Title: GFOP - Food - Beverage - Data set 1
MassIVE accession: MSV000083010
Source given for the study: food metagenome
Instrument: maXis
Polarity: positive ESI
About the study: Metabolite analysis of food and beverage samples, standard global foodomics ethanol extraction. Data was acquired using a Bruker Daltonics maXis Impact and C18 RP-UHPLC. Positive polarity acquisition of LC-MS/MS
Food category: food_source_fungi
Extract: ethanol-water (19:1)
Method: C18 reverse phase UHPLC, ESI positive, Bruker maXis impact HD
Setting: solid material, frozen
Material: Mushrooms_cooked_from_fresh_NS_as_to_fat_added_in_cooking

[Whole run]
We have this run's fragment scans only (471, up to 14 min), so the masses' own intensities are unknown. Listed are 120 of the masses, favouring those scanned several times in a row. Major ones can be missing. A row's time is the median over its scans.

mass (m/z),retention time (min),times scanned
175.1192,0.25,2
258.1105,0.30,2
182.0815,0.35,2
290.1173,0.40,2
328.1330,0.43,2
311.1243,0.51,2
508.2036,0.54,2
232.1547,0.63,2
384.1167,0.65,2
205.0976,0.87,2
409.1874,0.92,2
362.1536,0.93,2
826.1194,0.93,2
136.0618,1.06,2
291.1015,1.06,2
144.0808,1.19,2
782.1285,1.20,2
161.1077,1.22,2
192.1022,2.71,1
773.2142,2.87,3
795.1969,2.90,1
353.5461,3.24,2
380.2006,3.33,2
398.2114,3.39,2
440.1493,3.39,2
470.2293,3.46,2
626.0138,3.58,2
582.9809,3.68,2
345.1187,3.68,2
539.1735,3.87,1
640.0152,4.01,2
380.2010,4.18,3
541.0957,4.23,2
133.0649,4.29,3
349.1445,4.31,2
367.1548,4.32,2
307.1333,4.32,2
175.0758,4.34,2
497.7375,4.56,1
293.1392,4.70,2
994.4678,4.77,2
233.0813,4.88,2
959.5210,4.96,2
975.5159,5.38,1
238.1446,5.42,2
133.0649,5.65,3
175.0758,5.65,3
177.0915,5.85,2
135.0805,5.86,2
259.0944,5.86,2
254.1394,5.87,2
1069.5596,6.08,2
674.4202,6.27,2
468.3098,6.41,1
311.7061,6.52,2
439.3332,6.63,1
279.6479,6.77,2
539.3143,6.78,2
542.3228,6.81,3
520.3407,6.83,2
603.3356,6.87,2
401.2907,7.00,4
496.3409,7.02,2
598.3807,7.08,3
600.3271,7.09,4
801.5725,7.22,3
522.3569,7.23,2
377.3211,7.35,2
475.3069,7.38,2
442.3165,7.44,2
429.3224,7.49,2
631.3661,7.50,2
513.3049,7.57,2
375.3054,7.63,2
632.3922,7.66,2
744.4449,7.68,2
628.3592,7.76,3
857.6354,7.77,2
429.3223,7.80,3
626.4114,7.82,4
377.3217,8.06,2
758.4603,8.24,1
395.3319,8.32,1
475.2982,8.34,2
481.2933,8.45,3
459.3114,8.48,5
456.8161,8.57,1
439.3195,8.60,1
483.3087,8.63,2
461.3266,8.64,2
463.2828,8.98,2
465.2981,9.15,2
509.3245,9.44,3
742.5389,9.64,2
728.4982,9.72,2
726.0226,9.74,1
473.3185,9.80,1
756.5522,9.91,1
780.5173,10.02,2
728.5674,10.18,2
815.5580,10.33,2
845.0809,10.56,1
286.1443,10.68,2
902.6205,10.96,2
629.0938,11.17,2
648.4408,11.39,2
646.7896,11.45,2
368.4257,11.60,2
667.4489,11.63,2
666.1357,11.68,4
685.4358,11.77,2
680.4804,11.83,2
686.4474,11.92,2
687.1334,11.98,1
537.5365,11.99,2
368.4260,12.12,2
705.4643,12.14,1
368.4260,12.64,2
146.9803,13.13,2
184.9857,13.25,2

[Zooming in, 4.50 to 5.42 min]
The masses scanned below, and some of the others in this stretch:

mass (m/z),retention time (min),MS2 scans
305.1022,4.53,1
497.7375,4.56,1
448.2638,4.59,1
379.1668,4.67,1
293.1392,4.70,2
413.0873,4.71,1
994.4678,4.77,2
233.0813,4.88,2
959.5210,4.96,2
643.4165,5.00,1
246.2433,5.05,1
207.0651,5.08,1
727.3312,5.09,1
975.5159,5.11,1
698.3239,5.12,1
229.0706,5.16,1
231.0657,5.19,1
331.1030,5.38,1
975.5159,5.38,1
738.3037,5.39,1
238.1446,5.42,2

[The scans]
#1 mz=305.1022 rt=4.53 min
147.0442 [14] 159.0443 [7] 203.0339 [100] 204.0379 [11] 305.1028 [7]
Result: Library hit: Oxypeucedanin; C16H16O6; [M+H]+; CC(C)(O)C(O)COc1c2ccoc2cc2oc(=O)ccc12. (Phenylpropanoids and polyketides / Coumarins and derivatives).
Fragment ions:
m/z 147.0442 C9H7O2+
m/z 159.0443 C10H7O2+
m/z 203.0339 C11H7O4+ (*Oc1c2ccoc2cc2oc(=O)ccc12)
m/z 305.1028 C16H17O6+ precursor

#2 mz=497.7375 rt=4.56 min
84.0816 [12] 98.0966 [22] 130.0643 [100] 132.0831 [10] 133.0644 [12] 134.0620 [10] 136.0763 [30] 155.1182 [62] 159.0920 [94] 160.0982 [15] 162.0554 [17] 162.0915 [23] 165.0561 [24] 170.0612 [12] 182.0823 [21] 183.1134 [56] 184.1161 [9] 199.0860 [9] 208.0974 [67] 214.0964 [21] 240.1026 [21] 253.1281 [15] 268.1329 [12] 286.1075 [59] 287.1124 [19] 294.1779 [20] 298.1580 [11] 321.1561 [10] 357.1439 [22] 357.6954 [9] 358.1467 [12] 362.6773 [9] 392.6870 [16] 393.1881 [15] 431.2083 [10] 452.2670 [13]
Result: By mass alone: 159.0920 C10H11N2+, 155.1182 C8H15N2O+, 136.0763 C8H10NO+, 98.0966 C6H12N+.

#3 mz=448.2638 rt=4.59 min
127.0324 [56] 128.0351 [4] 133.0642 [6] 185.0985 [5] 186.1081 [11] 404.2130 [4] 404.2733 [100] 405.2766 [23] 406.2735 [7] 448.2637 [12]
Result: Neutral losses: CO2 to 404.2733. Candidate ion formulas, none certain: C24H38N3O3S+ 0.16.

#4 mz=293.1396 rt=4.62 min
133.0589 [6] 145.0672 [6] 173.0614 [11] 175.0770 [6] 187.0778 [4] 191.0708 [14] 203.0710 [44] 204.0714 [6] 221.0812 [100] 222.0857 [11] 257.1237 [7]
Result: Candidate ion formulas, none certain: C16H21O5+ 0.48.

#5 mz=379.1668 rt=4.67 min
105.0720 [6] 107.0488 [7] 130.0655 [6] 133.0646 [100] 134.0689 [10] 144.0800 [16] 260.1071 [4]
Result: Tentative composition C22H23N2O4+. (p = 0.50).
Fragment ions:
m/z 107.0488 C7H7O+
m/z 130.0655 C9H8N+
m/z 133.0646 C9H9O+
m/z 144.0800 C10H10N+
m/z 260.1071 C18H14NO+

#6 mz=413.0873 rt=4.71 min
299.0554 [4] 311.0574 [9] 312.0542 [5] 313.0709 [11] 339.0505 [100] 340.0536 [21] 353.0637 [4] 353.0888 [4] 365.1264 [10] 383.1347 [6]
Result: Likely formula C21H16O9 ([M+H]+, ion C21H17O9+). (p = 0.82).
Fragment ions:
m/z 299.0554 C16H11O6+
m/z 313.0709 C17H13O6+
m/z 339.0505 C18H11O7+ (loss of C3H6O2)

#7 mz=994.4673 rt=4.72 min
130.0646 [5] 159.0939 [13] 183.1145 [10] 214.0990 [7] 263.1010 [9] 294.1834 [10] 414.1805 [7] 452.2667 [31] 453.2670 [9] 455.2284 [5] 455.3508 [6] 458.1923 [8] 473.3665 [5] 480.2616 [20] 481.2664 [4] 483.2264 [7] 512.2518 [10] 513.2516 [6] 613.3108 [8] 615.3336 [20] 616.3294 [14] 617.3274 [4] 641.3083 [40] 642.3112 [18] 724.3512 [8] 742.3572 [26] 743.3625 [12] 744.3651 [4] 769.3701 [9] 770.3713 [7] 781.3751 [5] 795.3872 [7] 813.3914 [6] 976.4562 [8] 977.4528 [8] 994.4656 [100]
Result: Neutral losses: H2O to 976.4562. By mass alone: 130.0646 C9H8N+.

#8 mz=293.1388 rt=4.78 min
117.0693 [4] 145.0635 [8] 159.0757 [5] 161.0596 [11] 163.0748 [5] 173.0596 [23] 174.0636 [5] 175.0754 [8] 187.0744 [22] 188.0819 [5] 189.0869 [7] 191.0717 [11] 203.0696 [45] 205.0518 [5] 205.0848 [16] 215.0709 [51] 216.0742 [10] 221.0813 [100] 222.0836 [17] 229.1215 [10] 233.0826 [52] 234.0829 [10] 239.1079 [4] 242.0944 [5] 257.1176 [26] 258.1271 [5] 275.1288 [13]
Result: Ion formula C16H21O5+; adduct and structure open. (p = 1.00). Likely class: Benzopyrans.
Fragment ions:
m/z 117.0693 C9H9+
m/z 161.0596 C10H9O2+
m/z 163.0748 C10H11O2+
m/z 173.0596 C11H9O2+
m/z 175.0754 C11H11O2+
m/z 203.0696 C12H11O3+ (loss of C4H10O2)
m/z 215.0709 C13H11O3+
m/z 221.0813 C12H13O4+ (loss of C4H8O)
m/z 229.1215 C15H17O2+ (loss of CH2O2 + H2O)
m/z 257.1176 C16H17O3+ (loss of 2 H2O)
m/z 275.1288 C16H19O4+ (loss of H2O)
Chance of each structure for C16H20O5 [M+H]+:
Coriandrone B, COc1cc2c(c3c1CC(O)C(C)(C)O3)C(=O)OC(C)C2, p=0.15
C=C(C)C(O)Cc1c(OC)cc2c(c1O)C(=O)OC(C)C2, p=0.07
COc1cc2c(c(O)c1CC1OC1(C)C)C(=O)OC(C)C2 (in silico), p=0.05
Coriandrone A, COc1cc2c(c3c1CC(C(C)(C)O)O3)C(=O)OC(C)C2, p=0.05
something else, p=0.68

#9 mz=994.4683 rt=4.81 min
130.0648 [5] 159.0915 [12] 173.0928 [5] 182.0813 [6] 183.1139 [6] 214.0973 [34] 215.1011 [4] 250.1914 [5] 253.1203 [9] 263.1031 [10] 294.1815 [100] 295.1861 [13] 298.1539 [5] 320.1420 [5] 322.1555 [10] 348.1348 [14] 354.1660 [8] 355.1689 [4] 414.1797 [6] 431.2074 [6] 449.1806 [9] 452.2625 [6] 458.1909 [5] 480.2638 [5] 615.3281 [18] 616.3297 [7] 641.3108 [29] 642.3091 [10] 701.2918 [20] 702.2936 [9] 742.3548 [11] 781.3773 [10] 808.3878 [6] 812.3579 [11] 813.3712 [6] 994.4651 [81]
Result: By mass alone: 159.0915 C10H11N2+, 130.0648 C9H8N+.

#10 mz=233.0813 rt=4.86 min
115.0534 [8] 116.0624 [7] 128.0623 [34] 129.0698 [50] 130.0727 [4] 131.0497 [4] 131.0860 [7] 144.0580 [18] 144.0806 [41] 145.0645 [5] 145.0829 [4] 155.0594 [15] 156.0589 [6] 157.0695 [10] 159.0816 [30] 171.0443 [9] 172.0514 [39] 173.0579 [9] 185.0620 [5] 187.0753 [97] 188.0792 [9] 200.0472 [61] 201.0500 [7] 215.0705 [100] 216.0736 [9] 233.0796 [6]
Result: Likely formula C13H12O4 ([M+H]+, ion C13H13O4+). (p = 0.95).
Fragment ions:
m/z 115.0534 C9H7+
m/z 128.0623 C10H8+•
m/z 129.0698 C10H9+
m/z 131.0497 C9H7O+
m/z 131.0860 C10H11+
m/z 144.0580 C10H8O+•
m/z 145.0645 C10H9O+ (loss of C3H4O3)
m/z 171.0443 C11H7O2+ (loss of C2H6O2)
m/z 172.0514 C11H8O2+•
m/z 187.0753 C12H11O2+ (loss of CH2O2)
m/z 200.0472 C12H8O3+•
m/z 215.0705 C13H11O3+ (loss of H2O)
m/z 233.0796 C13H13O4+ precursor
Chance of each structure for C13H12O4 [M+H]+:
Dihydrocoriandrin, COc1c2c(cc3occc13)CC(C)OC2=O, p=0.26
something else, p=0.74

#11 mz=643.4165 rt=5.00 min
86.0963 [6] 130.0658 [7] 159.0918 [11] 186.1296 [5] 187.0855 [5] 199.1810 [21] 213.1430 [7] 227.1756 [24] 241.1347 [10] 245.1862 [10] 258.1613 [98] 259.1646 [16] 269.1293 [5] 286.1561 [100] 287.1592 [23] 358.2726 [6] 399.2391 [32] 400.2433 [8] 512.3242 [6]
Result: By mass alone: 159.0918 C10H11N2+, 130.0658 C9H8N+, 86.0963 C5H12N+. Candidate ion formulas, none certain: C33H59N2O10+ 0.22.

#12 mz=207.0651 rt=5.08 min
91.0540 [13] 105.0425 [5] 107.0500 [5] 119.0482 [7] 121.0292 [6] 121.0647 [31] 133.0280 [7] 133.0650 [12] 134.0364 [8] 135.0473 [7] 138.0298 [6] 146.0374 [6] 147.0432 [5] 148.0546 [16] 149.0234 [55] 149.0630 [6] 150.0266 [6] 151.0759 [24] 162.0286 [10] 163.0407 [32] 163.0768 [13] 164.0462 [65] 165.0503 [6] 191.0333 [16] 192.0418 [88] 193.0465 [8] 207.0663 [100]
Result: Putatively Citropten (C11H10O4, [M+H]+): COc1cc(OC)c2ccc(=O)oc2c1. Class: Coumarins and derivatives.
Fragment ions:
m/z 107.0500 C7H7O+
m/z 121.0292 C7H5O2+ (loss of C4H6O2)
m/z 121.0647 C8H9O+ (loss of C3H2O3)
m/z 133.0280 C8H5O2+ (loss of C3H6O2)
m/z 133.0650 C9H9O+ (loss of C2H2O3)
m/z 147.0432 C9H7O2+ (loss of C2H4O2)
m/z 149.0234 C8H5O3+ (loss of C3H6O)
m/z 151.0759 C9H11O2+ (loss of C2O2)
m/z 164.0462 C9H8O3+•
m/z 191.0333 C10H7O4+ (loss of CH4)
m/z 192.0418 C10H8O4+•
m/z 207.0663 C11H11O4+ precursor

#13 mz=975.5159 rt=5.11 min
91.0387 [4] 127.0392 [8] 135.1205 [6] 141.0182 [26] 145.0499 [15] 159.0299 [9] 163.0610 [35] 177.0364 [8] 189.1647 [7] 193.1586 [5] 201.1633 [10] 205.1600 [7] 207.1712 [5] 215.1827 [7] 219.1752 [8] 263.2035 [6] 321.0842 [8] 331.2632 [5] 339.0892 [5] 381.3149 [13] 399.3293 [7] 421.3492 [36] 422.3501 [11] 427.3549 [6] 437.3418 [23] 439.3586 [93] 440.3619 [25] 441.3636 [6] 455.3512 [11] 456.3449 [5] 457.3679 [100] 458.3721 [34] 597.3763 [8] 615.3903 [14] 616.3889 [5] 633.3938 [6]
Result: Likely formula C48H78O20 ([M+H]+, ion C48H79O20+). (p = 0.94).
Fragment ions:
m/z 91.0387 C3H7O3+
m/z 127.0392 C6H7O3+
m/z 141.0182 C6H5O4+
m/z 145.0499 C6H9O4+
m/z 159.0299 C6H7O5+
m/z 163.0610 C6H11O5+
m/z 189.1647 C14H21+
m/z 193.1586 C13H21O+
m/z 201.1633 C15H21+
m/z 219.1752 C15H23O+
m/z 331.2632 C22H35O2+
m/z 381.3149 C27H41O+
m/z 437.3418 C30H45O2+
m/z 439.3586 C30H47O2+
m/z 455.3512 C30H47O3+
m/z 457.3679 C30H49O3+
m/z 615.3903 C36H55O8+

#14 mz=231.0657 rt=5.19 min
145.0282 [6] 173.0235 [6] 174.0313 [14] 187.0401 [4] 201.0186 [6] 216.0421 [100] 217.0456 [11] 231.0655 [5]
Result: Likely formula C13H10O4 ([M+H]+, ion C13H11O4+). (p = 0.99).
Fragment ions:
m/z 145.0282 C9H5O2+ (loss of C4H6O2)
m/z 174.0313 C10H6O3+•
m/z 216.0421 C12H8O4+•
m/z 231.0655 C13H11O4+ precursor
Chance of each structure for C13H10O4 [M+H]+:
1-(4-methoxyfuro[2,3-f][1]benzofuran-8-yl)ethanone, COc1c2ccoc2c(C(C)=O)c2ccoc12, p=0.09
Coriandrin, COc1c2ccoc2cc2cc(C)oc(=O)c12, p=0.08
Visnagin, COc1c2ccoc2cc2oc(C)cc(=O)c12, p=0.05
something else, p=0.78

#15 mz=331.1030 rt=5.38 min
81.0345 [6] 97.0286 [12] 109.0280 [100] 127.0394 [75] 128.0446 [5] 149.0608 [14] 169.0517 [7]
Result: Ion formula C14H19O9+; adduct and structure open. (p = 1.00). Likely class: Carboxylic acids and derivatives.
Fragment ions:
m/z 81.0345 C5H5O+
m/z 97.0286 C5H5O2+
m/z 109.0280 C6H5O2+
m/z 127.0394 C6H7O3+
Chance of each structure for C14H20O10 [M+H-H2O]+:
CC(=O)OCC1OC(O)C(OC(C)=O)C(OC(C)=O)C1OC(C)=O, p=0.18
something else, p=0.82

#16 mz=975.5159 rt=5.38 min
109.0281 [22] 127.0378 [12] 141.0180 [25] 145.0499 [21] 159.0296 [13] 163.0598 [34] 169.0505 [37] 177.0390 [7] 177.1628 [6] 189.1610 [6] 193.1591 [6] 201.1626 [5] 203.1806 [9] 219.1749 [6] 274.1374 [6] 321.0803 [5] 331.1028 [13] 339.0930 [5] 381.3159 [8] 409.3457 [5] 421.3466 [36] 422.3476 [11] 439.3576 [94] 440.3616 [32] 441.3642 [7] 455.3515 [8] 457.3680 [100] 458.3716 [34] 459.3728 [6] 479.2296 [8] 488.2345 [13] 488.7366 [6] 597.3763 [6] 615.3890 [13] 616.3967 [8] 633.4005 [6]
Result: Likely formula C48H78O20 ([M+H]+, ion C48H79O20+). (p = 0.96).
Fragment ions:
m/z 109.0281 C6H5O2+
m/z 141.0180 C6H5O4+
m/z 145.0499 C6H9O4+
m/z 159.0296 C6H7O5+
m/z 163.0598 C6H11O5+
m/z 169.0505 C8H9O4+
m/z 177.0390 C6H9O6+
m/z 193.1591 C13H21O+
m/z 219.1749 C15H23O+
m/z 331.1028 C14H19O9+
m/z 339.0930 C12H19O11+
m/z 381.3159 C27H41O+
m/z 409.3457 C29H45O+
m/z 421.3466 C30H45O+
m/z 439.3576 C30H47O2+
m/z 455.3515 C30H47O3+
m/z 457.3680 C30H49O3+
m/z 479.2296 C25H35O9+
m/z 488.2345 C34H32O3+•
m/z 615.3890 C36H55O8+
m/z 633.4005 C36H57O9+

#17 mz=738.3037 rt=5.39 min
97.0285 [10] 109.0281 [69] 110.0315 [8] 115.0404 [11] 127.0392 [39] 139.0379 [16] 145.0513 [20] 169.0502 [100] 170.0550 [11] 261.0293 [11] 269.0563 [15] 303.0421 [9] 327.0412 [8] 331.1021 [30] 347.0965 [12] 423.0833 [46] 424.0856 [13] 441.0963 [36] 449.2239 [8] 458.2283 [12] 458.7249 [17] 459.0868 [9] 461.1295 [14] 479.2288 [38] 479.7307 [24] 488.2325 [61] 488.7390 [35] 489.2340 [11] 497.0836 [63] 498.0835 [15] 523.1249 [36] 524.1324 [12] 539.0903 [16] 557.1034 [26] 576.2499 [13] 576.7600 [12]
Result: Neutral losses: C6H10O5 to 576.2499. By mass alone: 127.0392 C6H7O3+, 97.0285 C5H5O2+. Candidate ion formulas, none certain: C41H44N3O10+ 0.10.

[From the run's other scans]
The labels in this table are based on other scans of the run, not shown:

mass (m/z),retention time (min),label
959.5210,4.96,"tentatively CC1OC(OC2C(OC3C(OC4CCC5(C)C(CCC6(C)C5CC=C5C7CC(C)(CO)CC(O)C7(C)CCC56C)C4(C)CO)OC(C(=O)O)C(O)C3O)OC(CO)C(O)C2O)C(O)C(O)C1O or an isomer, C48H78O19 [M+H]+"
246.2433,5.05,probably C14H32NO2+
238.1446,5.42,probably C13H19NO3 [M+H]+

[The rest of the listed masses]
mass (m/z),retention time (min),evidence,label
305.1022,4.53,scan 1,"putatively Oxypeucedanin, C16H16O6 [M+H]+"
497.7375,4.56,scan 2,unknown
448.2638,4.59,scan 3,unknown
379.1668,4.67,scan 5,tentatively C22H23N2O4+
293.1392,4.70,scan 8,C16H21O5+
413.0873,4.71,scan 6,probably C21H16O9 [M+H]+
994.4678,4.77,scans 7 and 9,unknown
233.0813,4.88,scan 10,probably C13H12O4 [M+H]+
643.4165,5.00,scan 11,unknown
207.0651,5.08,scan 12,"putatively Citropten, C11H10O4 [M+H]+"
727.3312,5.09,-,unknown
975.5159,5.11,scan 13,probably C48H78O20 [M+H]+
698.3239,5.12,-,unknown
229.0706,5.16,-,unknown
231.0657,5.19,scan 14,probably C13H10O4 [M+H]+
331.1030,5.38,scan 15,C14H19O9+
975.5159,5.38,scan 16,probably C48H78O20 [M+H]+
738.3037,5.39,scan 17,unknown